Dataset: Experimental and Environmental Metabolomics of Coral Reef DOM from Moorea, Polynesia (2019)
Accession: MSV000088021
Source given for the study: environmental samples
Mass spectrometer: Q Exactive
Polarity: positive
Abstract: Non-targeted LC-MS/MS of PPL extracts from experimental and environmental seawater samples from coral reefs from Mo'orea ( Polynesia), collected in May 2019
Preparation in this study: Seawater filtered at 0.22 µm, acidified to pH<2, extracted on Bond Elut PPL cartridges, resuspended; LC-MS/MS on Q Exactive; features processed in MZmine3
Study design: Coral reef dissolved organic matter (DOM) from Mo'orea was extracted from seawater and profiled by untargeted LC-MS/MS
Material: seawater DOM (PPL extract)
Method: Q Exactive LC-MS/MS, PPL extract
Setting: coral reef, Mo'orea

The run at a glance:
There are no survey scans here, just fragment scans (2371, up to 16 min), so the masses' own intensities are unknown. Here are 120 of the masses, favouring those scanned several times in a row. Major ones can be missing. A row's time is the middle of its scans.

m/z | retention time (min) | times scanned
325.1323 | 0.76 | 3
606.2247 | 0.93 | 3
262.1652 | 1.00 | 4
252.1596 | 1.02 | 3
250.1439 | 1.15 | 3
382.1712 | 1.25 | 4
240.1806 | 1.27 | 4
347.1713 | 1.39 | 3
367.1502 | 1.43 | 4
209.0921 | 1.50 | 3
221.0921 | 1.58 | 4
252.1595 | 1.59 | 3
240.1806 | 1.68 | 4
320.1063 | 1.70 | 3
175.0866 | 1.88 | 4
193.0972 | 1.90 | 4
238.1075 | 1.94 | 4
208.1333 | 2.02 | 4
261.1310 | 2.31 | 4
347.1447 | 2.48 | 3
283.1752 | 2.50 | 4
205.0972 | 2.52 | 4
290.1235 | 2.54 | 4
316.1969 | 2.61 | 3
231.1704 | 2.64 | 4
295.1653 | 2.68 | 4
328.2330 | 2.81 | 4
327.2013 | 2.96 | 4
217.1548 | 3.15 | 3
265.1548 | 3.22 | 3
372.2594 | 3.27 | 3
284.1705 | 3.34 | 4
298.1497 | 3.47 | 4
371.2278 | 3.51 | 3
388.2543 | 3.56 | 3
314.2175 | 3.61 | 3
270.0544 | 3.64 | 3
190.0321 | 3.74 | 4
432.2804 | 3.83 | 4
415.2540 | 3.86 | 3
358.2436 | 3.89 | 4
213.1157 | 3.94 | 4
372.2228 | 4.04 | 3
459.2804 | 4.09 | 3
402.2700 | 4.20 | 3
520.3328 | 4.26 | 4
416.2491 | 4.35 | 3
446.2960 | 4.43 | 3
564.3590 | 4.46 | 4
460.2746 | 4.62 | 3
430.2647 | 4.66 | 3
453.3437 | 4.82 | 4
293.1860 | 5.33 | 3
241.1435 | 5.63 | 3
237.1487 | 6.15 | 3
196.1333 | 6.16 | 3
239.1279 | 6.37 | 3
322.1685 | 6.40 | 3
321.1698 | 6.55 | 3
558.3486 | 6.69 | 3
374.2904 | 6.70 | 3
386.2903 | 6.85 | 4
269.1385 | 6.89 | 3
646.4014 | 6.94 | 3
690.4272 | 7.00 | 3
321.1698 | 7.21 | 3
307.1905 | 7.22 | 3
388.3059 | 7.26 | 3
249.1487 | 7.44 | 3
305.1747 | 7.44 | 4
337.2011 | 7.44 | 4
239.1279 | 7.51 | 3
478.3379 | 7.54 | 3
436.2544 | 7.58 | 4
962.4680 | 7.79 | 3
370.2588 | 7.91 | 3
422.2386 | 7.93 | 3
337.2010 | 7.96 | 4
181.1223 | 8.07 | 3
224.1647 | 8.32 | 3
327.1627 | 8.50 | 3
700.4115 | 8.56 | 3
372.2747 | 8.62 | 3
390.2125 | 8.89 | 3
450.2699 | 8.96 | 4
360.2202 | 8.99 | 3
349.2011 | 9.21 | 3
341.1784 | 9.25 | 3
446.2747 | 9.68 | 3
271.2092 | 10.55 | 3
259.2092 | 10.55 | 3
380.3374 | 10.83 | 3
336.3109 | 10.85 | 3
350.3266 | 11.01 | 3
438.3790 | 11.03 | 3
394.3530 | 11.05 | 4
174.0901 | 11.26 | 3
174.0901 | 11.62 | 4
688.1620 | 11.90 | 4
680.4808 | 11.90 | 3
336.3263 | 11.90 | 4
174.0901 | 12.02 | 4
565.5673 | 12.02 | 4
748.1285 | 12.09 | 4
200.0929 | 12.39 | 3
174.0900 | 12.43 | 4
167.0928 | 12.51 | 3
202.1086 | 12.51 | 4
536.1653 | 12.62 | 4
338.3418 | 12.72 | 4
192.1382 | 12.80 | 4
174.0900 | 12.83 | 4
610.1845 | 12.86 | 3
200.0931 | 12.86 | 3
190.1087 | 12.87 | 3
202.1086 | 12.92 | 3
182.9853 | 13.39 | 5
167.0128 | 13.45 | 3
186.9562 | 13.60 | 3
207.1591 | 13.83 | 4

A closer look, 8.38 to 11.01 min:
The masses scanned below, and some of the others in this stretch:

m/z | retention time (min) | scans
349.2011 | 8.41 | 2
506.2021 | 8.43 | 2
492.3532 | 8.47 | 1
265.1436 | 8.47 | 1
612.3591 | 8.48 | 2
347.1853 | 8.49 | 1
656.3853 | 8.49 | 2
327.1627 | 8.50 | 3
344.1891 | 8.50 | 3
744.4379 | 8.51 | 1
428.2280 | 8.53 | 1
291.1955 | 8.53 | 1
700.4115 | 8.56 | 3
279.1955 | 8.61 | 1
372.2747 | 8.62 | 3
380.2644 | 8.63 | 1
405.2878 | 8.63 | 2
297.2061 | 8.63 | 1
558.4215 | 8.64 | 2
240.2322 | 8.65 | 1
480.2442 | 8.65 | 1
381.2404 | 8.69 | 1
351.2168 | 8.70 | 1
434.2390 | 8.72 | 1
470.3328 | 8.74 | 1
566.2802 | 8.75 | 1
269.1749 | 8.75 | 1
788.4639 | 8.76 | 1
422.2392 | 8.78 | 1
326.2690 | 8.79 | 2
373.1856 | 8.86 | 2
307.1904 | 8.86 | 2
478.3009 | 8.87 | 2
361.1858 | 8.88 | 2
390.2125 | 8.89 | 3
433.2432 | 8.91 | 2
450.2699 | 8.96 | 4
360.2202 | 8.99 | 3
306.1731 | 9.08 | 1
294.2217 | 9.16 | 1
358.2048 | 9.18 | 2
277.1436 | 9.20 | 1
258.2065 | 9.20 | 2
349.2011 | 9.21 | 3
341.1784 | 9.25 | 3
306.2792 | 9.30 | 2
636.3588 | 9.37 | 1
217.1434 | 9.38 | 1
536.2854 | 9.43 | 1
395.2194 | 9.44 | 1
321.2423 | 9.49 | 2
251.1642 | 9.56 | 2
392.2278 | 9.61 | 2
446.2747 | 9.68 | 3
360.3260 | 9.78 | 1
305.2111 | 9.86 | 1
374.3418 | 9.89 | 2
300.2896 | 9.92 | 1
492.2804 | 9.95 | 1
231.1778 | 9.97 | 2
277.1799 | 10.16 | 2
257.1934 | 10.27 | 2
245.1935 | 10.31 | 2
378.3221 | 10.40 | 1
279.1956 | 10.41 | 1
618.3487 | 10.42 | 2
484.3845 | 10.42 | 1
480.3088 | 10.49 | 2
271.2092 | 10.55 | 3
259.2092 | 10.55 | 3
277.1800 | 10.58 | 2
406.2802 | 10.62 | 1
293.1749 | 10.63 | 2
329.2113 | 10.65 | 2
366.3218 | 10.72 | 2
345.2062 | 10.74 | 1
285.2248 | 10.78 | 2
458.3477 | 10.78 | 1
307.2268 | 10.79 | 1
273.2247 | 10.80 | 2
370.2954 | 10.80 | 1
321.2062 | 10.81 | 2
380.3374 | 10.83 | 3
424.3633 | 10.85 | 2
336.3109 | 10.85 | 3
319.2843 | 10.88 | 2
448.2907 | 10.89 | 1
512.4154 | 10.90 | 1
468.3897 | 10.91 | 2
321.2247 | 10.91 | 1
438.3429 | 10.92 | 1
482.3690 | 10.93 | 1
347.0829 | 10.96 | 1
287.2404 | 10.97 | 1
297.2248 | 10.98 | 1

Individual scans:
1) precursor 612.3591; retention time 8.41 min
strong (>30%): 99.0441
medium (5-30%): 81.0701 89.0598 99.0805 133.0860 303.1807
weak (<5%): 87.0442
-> Ion C28H54NO13+, likely [M+NH4]+ of C28H50O13; structure open. Confidence 0.98.
Peaks:
  m/z 81.0701 C6H9+
  m/z 87.0442 C4H7O2+
  m/z 89.0598 C4H9O2+
  m/z 99.0441 C5H7O2+
  m/z 99.0805 C6H11O+
  m/z 133.0860 C6H13O3+
  m/z 303.1807 C15H27O6+

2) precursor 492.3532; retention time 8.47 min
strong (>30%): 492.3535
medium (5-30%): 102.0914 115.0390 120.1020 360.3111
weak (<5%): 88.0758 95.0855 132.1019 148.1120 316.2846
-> Tentative composition C25H50NO8+. Confidence 0.54.
Peaks:
  m/z 88.0758 C4H10NO+
  m/z 95.0855 C7H11+
  m/z 102.0914 C5H12NO+
  m/z 115.0390 C5H7O3+
  m/z 120.1020 C5H14NO2+
  m/z 132.1019 C6H14NO2+
  m/z 148.1120 C10H14N+
  m/z 316.2846 C18H38NO3+
  m/z 360.3111 C20H42NO4+
  m/z 492.3535 precursor

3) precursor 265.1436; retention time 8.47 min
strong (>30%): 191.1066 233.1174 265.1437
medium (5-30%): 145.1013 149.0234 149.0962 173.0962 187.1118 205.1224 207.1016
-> Composition C15H21O4+; not identified further. Confidence 1.00.
Peaks:
  m/z 145.1013 C11H13+
  m/z 149.0234 C8H5O3+
  m/z 149.0962 C10H13O+
  m/z 173.0962 C12H13O+
  m/z 187.1118 C13H15O+
  m/z 191.1066 C12H15O2+
  m/z 205.1224 C13H17O2+
  m/z 207.1016 C12H15O3+
  m/z 233.1174 C14H17O3+
  m/z 265.1437 precursor

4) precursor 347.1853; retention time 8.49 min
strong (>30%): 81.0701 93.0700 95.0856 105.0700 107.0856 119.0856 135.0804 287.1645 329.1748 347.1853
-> Composition C20H27O5+; not identified further. Confidence 1.00.
Peaks:
  m/z 81.0701 C6H9+
  m/z 93.0700 C7H9+
  m/z 95.0856 C7H11+
  m/z 105.0700 C8H9+
  m/z 107.0856 C8H11+
  m/z 119.0856 C9H11+
  m/z 135.0804 C9H11O+
  m/z 287.1645 C18H23O3+
  m/z 329.1748 C20H25O4+
  m/z 347.1853 precursor

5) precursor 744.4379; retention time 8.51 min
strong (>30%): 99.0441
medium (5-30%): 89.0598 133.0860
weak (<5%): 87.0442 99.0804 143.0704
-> Ion C34H66NO16+, likely [M+NH4]+ of C34H62O16; structure open. Confidence 0.99.
Peaks:
  m/z 87.0442 C4H7O2+
  m/z 89.0598 C4H9O2+
  m/z 99.0441 C5H7O2+
  m/z 99.0804 C6H11O+
  m/z 133.0860 C6H13O3+
  m/z 143.0704 C7H11O3+

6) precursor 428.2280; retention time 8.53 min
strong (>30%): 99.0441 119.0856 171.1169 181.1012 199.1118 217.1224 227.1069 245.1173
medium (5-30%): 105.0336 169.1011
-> Ion C21H34NO8+, likely [M+NH4]+ of C21H30O8; structure open. Confidence 0.96. Likely class: Prenol lipids.
Peaks:
  m/z 99.0441 C5H7O2+
  m/z 105.0336 C7H5O+
  m/z 119.0856 C9H11+
  m/z 169.1011 C13H13+
  m/z 171.1169 C13H15+
  m/z 181.1012 C14H13+
  m/z 199.1118 C14H15O+
  m/z 217.1224 C14H17O2+
  m/z 227.1069 C15H15O2+

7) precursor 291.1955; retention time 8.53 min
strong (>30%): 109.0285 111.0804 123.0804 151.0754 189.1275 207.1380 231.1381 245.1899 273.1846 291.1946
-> Composition C18H27O3+; not identified further. Confidence 0.99.
Peaks:
  m/z 109.0285 C6H5O2+
  m/z 111.0804 C7H11O+
  m/z 123.0804 C8H11O+
  m/z 151.0754 C9H11O2+
  m/z 189.1275 C13H17O+
  m/z 207.1380 C13H19O2+
  m/z 231.1381 C15H19O2+
  m/z 245.1899 C17H25O+
  m/z 273.1846 C18H25O2+
  m/z 291.1946 precursor

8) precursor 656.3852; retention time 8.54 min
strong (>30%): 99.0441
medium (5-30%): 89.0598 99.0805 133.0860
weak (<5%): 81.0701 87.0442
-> Ion C30H58NO14+, likely [M+NH4]+ of C30H54O14; structure open. Confidence 0.99.
Peaks:
  m/z 81.0701 C6H9+
  m/z 87.0442 C4H7O2+
  m/z 89.0598 C4H9O2+
  m/z 99.0441 C5H7O2+
  m/z 99.0805 C6H11O+
  m/z 133.0860 C6H13O3+

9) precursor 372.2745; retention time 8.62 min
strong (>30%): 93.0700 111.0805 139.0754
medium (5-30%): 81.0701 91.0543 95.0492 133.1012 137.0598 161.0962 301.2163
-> Ion C20H38NO5+, likely [M+NH4]+ of C20H34O5; structure open. Confidence 0.98.
Peaks:
  m/z 81.0701 C6H9+
  m/z 91.0543 C7H7+
  m/z 93.0700 C7H9+
  m/z 95.0492 C6H7O+
  m/z 111.0805 C7H11O+
  m/z 133.1012 C10H13+
  m/z 137.0598 C8H9O2+
  m/z 139.0754 C8H11O2+
  m/z 161.0962 C11H13O+
  m/z 301.2163 C20H29O2+

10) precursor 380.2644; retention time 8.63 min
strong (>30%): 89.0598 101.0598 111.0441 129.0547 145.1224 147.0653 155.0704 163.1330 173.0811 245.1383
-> Ion C18H38NO7+, likely [M+NH4]+ of C18H34O7; structure open. Confidence 1.00.
Peaks:
  m/z 89.0598 C4H9O2+
  m/z 101.0598 C5H9O2+
  m/z 111.0441 C6H7O2+
  m/z 129.0547 C6H9O3+
  m/z 145.1224 C8H17O2+
  m/z 147.0653 C6H11O4+
  m/z 155.0704 C8H11O3+
  m/z 163.1330 C8H19O3+
  m/z 173.0811 C8H13O4+

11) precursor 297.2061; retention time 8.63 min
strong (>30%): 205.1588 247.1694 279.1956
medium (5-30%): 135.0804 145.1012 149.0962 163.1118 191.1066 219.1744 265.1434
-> Composition C17H29O4+; not identified further. Confidence 1.00.
Peaks:
  m/z 135.0804 C9H11O+
  m/z 145.1012 C11H13+
  m/z 149.0962 C10H13O+
  m/z 163.1118 C11H15O+
  m/z 205.1588 C14H21O+
  m/z 219.1744 C15H23O+
  m/z 247.1694 C16H23O2+
  m/z 279.1956 C17H27O3+

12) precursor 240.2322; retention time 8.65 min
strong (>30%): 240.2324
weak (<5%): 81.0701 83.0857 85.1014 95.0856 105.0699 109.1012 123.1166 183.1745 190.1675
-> Composition C15H30NO+; not identified further. Confidence 1.00.
Peaks:
  m/z 81.0701 C6H9+
  m/z 83.0857 C6H11+
  m/z 85.1014 C6H13+
  m/z 95.0856 C7H11+
  m/z 105.0699 C8H9+
  m/z 109.1012 C8H13+
  m/z 123.1166 C9H15+
  m/z 183.1745 C12H23O+
  m/z 240.2324 precursor

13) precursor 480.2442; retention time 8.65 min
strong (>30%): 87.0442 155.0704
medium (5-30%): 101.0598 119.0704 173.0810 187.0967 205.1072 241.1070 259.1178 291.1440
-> Ion C21H38NO11+, likely [M+NH4]+ of C21H34O11; structure open. Confidence 0.99. Likely class: Carboxylic acids and derivatives.
Structure candidates for C21H34O11 [M+NH4]+, most likely first:
  0.18 COC(=O)CC(C)OC(=O)CC(C)OC(=O)CC(C)OC(=O)CC(C)OC(=O)CC(C)O (in silico)
  0.82 something else
Peaks:
  m/z 87.0442 C4H7O2+
  m/z 101.0598 C5H9O2+
  m/z 119.0704 C5H11O3+
  m/z 155.0704 C8H11O3+
  m/z 173.0810 C8H13O4+
  m/z 187.0967 C9H15O4+
  m/z 205.1072 C9H17O5+
  m/z 241.1070 C12H17O5+
  m/z 259.1178 C12H19O6+
  m/z 291.1440 C13H23O7+

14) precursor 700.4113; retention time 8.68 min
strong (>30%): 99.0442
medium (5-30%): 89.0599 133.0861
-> Ion C32H62NO15+, likely [M+NH4]+ of C32H58O15; structure open. Confidence 0.99. Likely class: Carboxylic acids and derivatives.
Peaks:
  m/z 89.0599 C4H9O2+
  m/z 99.0442 C5H7O2+
  m/z 133.0861 C6H13O3+

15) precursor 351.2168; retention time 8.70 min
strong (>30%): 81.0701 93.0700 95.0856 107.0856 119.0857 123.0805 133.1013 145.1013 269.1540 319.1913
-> Composition C20H31O5+; not identified further. Confidence 1.00.
Peaks:
  m/z 81.0701 C6H9+
  m/z 93.0700 C7H9+
  m/z 95.0856 C7H11+
  m/z 107.0856 C8H11+
  m/z 119.0857 C9H11+
  m/z 123.0805 C8H11O+
  m/z 133.1013 C10H13+
  m/z 145.1013 C11H13+
  m/z 269.1540 C18H21O2+
  m/z 319.1913 C19H27O4+

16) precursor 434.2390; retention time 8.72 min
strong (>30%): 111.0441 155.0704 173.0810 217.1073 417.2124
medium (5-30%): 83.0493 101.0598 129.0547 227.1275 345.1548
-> Ion C20H36NO9+, likely [M+NH4]+ of C20H32O9; structure open. Confidence 0.97.
Structure candidates for C20H32O9 [M+NH4]+, most likely first:
  0.15 O=C1CCCCC(=O)OCCOCCOC(=O)CCCCC(=O)OCCCCO1 (in silico)
  0.85 something else
Peaks:
  m/z 83.0493 C5H7O+
  m/z 101.0598 C5H9O2+
  m/z 111.0441 C6H7O2+
  m/z 129.0547 C6H9O3+
  m/z 155.0704 C8H11O3+
  m/z 173.0810 C8H13O4+
  m/z 217.1073 C10H17O5+
  m/z 227.1275 C12H19O4+
  m/z 345.1548 C16H25O8+
  m/z 417.2124 C20H33O9+

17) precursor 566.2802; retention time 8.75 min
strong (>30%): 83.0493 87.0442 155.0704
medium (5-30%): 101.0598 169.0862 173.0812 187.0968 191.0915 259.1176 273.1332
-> Ion C25H44NO13+, likely [M+NH4]+ of C25H40O13; structure open. Confidence 0.98. Likely class: Carboxylic acids and derivatives.
Peaks:
  m/z 83.0493 C5H7O+
  m/z 87.0442 C4H7O2+
  m/z 101.0598 C5H9O2+
  m/z 155.0704 C8H11O3+
  m/z 169.0862 C9H13O3+
  m/z 173.0812 C8H13O4+
  m/z 187.0968 C9H15O4+
  m/z 191.0915 C8H15O5+
  m/z 259.1176 C12H19O6+
  m/z 273.1332 C13H21O6+

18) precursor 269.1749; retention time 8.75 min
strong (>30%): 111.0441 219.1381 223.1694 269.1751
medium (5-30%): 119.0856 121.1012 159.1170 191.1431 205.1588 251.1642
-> Composition C15H25O4+; not identified further. Confidence 1.00.
Peaks:
  m/z 111.0441 C6H7O2+
  m/z 119.0856 C9H11+
  m/z 121.1012 C9H13+
  m/z 159.1170 C12H15+
  m/z 191.1431 C13H19O+
  m/z 205.1588 C14H21O+
  m/z 219.1381 C14H19O2+
  m/z 223.1694 C14H23O2+
  m/z 251.1642 C15H23O3+
  m/z 269.1751 precursor

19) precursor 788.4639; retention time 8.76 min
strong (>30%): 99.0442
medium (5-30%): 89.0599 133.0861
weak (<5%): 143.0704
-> Ion C36H70NO17+, likely [M+NH4]+ of C36H66O17; structure open. Confidence 0.95.
Peaks:
  m/z 89.0599 C4H9O2+
  m/z 99.0442 C5H7O2+
  m/z 133.0861 C6H13O3+
  m/z 143.0704 C7H11O3+

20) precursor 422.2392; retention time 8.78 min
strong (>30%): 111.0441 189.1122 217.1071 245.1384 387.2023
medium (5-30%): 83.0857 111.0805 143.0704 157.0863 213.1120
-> Ion C19H36NO9+, likely [M+NH4]+ of C19H32O9; structure open. Confidence 1.00.
Peaks:
  m/z 83.0857 C6H11+
  m/z 111.0441 C6H7O2+
  m/z 111.0805 C7H11O+
  m/z 143.0704 C7H11O3+
  m/z 157.0863 C8H13O3+
  m/z 189.1122 C9H17O4+
  m/z 213.1120 C11H17O4+
  m/z 217.1071 C10H17O5+
  m/z 245.1384 C12H21O5+
  m/z 387.2023 C19H31O8+

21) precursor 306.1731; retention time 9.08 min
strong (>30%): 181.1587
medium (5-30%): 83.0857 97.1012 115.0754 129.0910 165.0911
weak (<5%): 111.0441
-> Tentative composition C14H28NO4S+. Confidence 0.81.
Peaks:
  m/z 83.0857 C6H11+
  m/z 97.1012 C7H13+
  m/z 111.0441 C6H7O2+
  m/z 115.0754 C6H11O2+
  m/z 129.0910 C7H13O2+
  m/z 165.0911 C10H13O2+
  m/z 181.1587 C12H21O+

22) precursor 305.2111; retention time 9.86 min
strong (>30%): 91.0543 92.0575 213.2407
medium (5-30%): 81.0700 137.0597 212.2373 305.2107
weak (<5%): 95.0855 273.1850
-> Composition C19H29O3+; not identified further.

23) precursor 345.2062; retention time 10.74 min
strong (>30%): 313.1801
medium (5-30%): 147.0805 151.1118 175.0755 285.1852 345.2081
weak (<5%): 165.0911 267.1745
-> Composition C21H29O4+; not identified further. Confidence 1.00.
Peaks:
  m/z 147.0805 C10H11O+
  m/z 151.1118 C10H15O+
  m/z 165.0911 C10H13O2+
  m/z 175.0755 C11H11O2+
  m/z 267.1745 C19H23O+
  m/z 285.1852 C19H25O2+
  m/z 313.1801 C20H25O3+
  m/z 345.2081 precursor

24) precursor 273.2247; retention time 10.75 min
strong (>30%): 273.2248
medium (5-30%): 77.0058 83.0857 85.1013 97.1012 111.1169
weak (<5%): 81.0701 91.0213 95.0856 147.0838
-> Ion C16H33OS+, likely [M+H]+ of C16H32OS; structure open. Confidence 0.90.
Peaks:
  m/z 77.0058 C2H5OS+
  m/z 81.0701 C6H9+
  m/z 83.0857 C6H11+
  m/z 85.1013 C6H13+
  m/z 91.0213 C3H7OS+
  m/z 95.0856 C7H11+
  m/z 97.1012 C7H13+
  m/z 111.1169 C8H15+
  m/z 147.0838 C7H15OS+
  m/z 273.2248 precursor

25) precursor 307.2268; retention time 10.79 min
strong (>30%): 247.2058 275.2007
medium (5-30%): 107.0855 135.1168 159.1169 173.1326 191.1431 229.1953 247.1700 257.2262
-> Ion C19H31O3+, likely [M+H]+ of C19H30O3; structure open. Confidence 0.89.
Peaks:
  m/z 107.0855 C8H11+
  m/z 135.1168 C10H15+
  m/z 159.1169 C12H15+
  m/z 173.1326 C13H17+
  m/z 191.1431 C13H19O+
  m/z 229.1953 C17H25+
  m/z 247.1700 C16H23O2+
  m/z 247.2058 C17H27O+
  m/z 275.2007 C18H27O2+

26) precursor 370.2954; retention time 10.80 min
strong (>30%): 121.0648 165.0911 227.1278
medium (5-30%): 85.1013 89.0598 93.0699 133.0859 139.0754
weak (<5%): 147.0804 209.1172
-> Ion C21H40NO4+, likely [M+NH4]+ of C21H36O4; structure open. Confidence 0.99. Likely class: Phenol ethers.
Structure candidates for C21H36O4 [M+NH4]+, most likely first:
  0.29 CCCCCCC(C)(C)c1ccc(OCCOCCOCCO)cc1
  0.71 something else
Peaks:
  m/z 85.1013 C6H13+
  m/z 93.0699 C7H9+
  m/z 121.0648 C8H9O+
  m/z 139.0754 C8H11O2+
  m/z 147.0804 C10H11O+
  m/z 165.0911 C10H13O2+
  m/z 227.1278 C12H19O4+

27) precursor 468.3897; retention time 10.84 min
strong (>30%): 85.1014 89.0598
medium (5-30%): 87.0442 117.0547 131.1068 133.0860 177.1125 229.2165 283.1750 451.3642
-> Ion C24H54NO7+, likely [M+NH4]+ of C24H50O7; structure open. Confidence 0.98. Likely class: Organooxygen compounds.
Peaks:
  m/z 85.1014 C6H13+
  m/z 87.0442 C4H7O2+
  m/z 117.0547 C5H9O3+
  m/z 131.1068 C7H15O2+
  m/z 229.2165 C14H29O2+
  m/z 283.1750 C12H27O7+
  m/z 451.3642 C24H51O7+

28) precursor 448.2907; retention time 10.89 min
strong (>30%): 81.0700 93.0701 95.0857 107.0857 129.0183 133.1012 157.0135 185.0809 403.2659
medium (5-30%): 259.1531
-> Tentative composition C22H42NO8+. Confidence 0.52.
Peaks:
  m/z 81.0700 C6H9+
  m/z 93.0701 C7H9+
  m/z 95.0857 C7H11+
  m/z 107.0857 C8H11+
  m/z 129.0183 C5H5O4+
  m/z 133.1012 C10H13+
  m/z 157.0135 C6H5O5+
  m/z 185.0809 C9H13O4+

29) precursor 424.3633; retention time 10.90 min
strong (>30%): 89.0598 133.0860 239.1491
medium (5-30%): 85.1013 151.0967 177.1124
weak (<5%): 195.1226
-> [M+NH4]+ of C22H46O6; probably Laureth-5, CCCCCCCCCCCCOCCOCCOCCOCCOCCO or a near isomer. Confidence 0.80.
Peaks:
  m/z 85.1013 C6H13+
  m/z 151.0967 C6H15O4+
  m/z 195.1226 C8H19O5+
  m/z 239.1491 C10H23O6+

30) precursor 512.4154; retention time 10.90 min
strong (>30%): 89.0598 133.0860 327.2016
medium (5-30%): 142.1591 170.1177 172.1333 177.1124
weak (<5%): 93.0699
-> Ion C26H58NO8+, likely [M+NH4]+ of C26H54O8; structure open. Confidence 0.92. Likely class: Organooxygen compounds.
Peaks:
  m/z 89.0598 C4H9O2+
  m/z 93.0699 C7H9+
  m/z 133.0860 C6H13O3+
  m/z 170.1177 C9H16NO2+
  m/z 172.1333 C9H18NO2+
  m/z 177.1124 C8H17O4+
  m/z 327.2016 C14H31O8+

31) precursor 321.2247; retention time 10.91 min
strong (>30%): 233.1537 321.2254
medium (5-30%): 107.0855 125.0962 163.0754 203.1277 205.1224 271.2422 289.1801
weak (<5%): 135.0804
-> Low-mass fragments fit 135.0804 C9H11O+, 125.0962 C8H13O+, 107.0855 C8H11+. Formula: undetermined. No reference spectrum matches.

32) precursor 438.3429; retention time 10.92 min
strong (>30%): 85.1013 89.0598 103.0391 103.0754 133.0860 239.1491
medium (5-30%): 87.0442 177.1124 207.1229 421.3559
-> Ion C22H48NO7+, likely [M+NH4]+ of C22H44O7; structure open. Confidence 0.93.
Peaks:
  m/z 85.1013 C6H13+
  m/z 87.0442 C4H7O2+
  m/z 89.0598 C4H9O2+
  m/z 103.0391 C4H7O3+
  m/z 103.0754 C5H11O2+
  m/z 133.0860 C6H13O3+
  m/z 177.1124 C8H17O4+
  m/z 207.1229 C9H19O5+
  m/z 239.1491 C10H23O6+

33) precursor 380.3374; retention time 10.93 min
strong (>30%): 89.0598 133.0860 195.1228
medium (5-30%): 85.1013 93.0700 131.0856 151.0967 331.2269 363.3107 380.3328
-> [M+NH4]+ of C20H42O5; probably 3,6,9,12-Tetraoxatetracosan-1-ol, CCCCCCCCCCCCOCCOCCOCCOCCO or a near isomer. Confidence 0.79. Likely class: Organooxygen compounds.
Peaks:
  m/z 85.1013 C6H13+
  m/z 93.0700 C7H9+
  m/z 131.0856 C10H11+
  m/z 151.0967 C6H15O4+
  m/z 195.1228 C8H19O5+
  m/z 363.3107 C20H43O5+
  m/z 380.3328 precursor

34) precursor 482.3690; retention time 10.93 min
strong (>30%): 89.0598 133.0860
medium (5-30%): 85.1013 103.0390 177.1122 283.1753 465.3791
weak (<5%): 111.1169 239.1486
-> Ion C24H52NO8+, likely [M+NH4]+ of C24H48O8; structure open. Confidence 0.82.
Structure candidates for C24H48O8 [M+NH4]+, most likely first:
  0.24 3,6,9,12,15,18-Hexaoxatriacontanoic acid, CCCCCCCCCCCCOCCOCCOCCOCCOCCOCC(=O)O
  0.76 something else
Peaks:
  m/z 85.1013 C6H13+
  m/z 89.0598 C4H9O2+
  m/z 103.0390 C4H7O3+
  m/z 111.1169 C8H15+
  m/z 133.0860 C6H13O3+
  m/z 177.1122 C8H17O4+
  m/z 239.1486 C10H23O6+
  m/z 283.1753 C12H27O7+

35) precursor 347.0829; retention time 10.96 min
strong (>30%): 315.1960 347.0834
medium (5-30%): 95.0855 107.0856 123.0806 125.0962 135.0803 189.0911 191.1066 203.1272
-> Low-mass fragments fit 135.0803 C9H11O+, 125.0962 C8H13O+, 123.0806 C8H11O+, 107.0856 C8H11+, 95.0855 C7H11+. Formula: undetermined. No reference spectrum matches.

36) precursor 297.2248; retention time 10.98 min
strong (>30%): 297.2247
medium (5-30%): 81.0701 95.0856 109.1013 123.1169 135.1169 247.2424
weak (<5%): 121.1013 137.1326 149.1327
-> Low-mass fragments fit 149.1327 C11H17+, 137.1326 C10H17+, 135.1169 C10H15+, 123.1169 C9H15+, 121.1013 C9H13+, 109.1013 C8H13+, 95.0856 C7H11+, 81.0701 C6H9+. Formula candidates: C18H33OS+, score 0.40. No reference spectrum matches.

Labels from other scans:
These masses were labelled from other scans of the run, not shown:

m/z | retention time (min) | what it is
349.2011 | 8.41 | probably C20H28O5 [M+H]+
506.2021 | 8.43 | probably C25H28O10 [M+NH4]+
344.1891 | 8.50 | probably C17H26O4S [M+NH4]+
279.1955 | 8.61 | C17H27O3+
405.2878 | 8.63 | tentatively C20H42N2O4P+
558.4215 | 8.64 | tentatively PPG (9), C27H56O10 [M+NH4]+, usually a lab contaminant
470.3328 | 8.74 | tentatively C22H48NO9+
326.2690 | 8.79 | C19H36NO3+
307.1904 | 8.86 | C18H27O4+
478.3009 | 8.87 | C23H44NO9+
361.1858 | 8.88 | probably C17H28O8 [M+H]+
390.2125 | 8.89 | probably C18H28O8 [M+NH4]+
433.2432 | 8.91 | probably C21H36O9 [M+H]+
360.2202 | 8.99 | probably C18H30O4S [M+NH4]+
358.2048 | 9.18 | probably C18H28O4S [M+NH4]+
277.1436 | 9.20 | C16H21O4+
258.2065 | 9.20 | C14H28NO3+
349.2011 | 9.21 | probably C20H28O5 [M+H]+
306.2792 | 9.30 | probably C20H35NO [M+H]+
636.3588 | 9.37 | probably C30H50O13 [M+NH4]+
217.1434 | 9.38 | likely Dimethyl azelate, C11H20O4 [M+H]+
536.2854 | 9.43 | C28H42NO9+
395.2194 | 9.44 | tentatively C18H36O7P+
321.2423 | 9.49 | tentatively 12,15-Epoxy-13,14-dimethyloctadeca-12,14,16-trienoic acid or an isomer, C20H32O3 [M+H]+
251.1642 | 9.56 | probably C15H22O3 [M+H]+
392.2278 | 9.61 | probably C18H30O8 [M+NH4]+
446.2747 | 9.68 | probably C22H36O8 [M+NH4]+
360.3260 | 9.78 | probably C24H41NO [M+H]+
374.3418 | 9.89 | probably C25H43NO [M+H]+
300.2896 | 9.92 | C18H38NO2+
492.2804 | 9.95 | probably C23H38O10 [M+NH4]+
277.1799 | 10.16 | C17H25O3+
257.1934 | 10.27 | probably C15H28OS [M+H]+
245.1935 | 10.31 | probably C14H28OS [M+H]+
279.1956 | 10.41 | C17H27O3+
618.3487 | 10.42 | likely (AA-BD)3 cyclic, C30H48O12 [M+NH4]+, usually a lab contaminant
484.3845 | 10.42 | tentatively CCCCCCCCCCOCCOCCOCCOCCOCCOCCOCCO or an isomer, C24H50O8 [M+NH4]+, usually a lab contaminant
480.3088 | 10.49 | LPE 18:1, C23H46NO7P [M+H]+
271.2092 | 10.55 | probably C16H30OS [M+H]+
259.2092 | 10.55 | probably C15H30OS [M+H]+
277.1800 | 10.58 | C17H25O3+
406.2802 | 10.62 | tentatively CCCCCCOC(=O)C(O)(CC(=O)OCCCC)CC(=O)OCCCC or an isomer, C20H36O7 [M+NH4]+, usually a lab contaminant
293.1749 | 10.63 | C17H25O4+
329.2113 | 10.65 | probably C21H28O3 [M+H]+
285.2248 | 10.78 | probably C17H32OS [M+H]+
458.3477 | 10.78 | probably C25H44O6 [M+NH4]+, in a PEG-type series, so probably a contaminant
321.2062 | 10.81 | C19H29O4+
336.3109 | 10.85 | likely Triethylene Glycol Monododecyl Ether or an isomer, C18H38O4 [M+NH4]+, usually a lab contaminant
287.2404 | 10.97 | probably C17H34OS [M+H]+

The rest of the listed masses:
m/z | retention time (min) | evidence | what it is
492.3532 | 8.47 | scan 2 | tentatively C25H50NO8+
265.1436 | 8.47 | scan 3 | C15H21O4+
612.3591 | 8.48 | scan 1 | probably C28H50O13 [M+NH4]+, in a PEG-type series, so probably a contaminant
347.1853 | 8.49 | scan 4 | C20H27O5+
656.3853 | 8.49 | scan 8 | probably C30H54O14 [M+NH4]+, in a PEG-type series, so probably a contaminant
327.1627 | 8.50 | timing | probably [M+H]+ of the molecule that gives 344.1891 (C17H26O4S)
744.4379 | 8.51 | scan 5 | probably C34H62O16 [M+NH4]+, in a PEG-type series, so probably a contaminant
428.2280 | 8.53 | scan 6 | probably C21H30O8 [M+NH4]+
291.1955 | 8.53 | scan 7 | C18H27O3+
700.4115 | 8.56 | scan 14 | probably C32H58O15 [M+NH4]+, in a PEG-type series, so probably a contaminant
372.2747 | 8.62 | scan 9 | probably C20H34O5 [M+NH4]+
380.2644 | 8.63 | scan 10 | probably C18H34O7 [M+NH4]+
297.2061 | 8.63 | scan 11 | C17H29O4+
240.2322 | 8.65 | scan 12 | C15H30NO+
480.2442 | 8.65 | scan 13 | probably C21H34O11 [M+NH4]+
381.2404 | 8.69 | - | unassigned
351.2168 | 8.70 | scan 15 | C20H31O5+
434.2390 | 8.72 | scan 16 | probably C20H32O9 [M+NH4]+
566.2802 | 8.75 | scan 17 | probably C25H40O13 [M+NH4]+
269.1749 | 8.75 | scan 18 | C15H25O4+
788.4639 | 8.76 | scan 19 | probably C36H66O17 [M+NH4]+, in a PEG-type series, so probably a contaminant
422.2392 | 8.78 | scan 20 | probably C19H32O9 [M+NH4]+
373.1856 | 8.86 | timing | probably [M+H]+ of the molecule that gives 390.2125 (C18H28O8)
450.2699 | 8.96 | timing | probably [M+NH4]+ of the molecule that gives 433.2432 (C21H36O9)
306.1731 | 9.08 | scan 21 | tentatively C14H28NO4S+
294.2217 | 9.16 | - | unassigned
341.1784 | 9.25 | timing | probably [M+H]+ of the molecule that gives 358.2048 (C18H28O4S)
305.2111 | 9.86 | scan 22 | probably C19H29O3+
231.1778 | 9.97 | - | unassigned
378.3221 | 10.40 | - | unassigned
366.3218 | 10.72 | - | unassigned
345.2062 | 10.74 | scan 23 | C21H29O4+
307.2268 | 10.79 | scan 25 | probably C19H30O3 [M+H]+
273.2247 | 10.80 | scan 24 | probably C16H32OS [M+H]+
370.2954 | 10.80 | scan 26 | probably C21H36O4 [M+NH4]+, in a PEG-type series, so probably a contaminant
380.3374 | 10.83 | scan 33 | likely 3,6,9,12-Tetraoxatetracosan-1-ol or an isomer, C20H42O5 [M+NH4]+, usually a lab contaminant
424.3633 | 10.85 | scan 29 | likely Laureth-5 or an isomer, C22H46O6 [M+NH4]+, usually a lab contaminant
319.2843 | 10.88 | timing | probably [M+H]+ of the molecule that gives 336.3109 (likely Triethylene Glycol Monododecyl Ether or an isomer), usually a lab contaminant
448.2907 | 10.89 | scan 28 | tentatively C22H42NO8+
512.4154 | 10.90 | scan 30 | probably C26H54O8 [M+NH4]+, in a PEG-type series, so probably a contaminant
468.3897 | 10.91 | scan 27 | probably C24H50O7 [M+NH4]+, in a PEG-type series, so probably a contaminant
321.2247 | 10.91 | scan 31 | unassigned
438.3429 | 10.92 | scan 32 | probably C22H44O7 [M+NH4]+
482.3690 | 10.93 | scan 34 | probably C24H48O8 [M+NH4]+
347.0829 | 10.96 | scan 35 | unassigned
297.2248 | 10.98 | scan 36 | unassigned

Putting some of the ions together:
- At 8.50 min, 2 masses probably come from one molecule, C17H26O4S: 344.1891 [M+NH4]+ and 327.1627 [M+H]+.
- At 8.89 min, 2 masses probably come from one molecule, C18H28O8: 390.2125 [M+NH4]+ and 373.1856 [M+H]+.
- At 8.91 min, 2 masses probably come from one molecule, C21H36O9: 433.2432 [M+H]+ and 450.2699 [M+NH4]+.
- At 9.18 min, 2 masses probably come from one molecule, C18H28O4S: 358.2048 [M+NH4]+ and 341.1784 [M+H]+.
- At 10.85 min, 2 masses probably come from one molecule, likely Triethylene Glycol Monododecyl Ether or an isomer (C18H38O4), usually a lab contaminant: 336.3109 [M+NH4]+ and 319.2843 [M+H]+.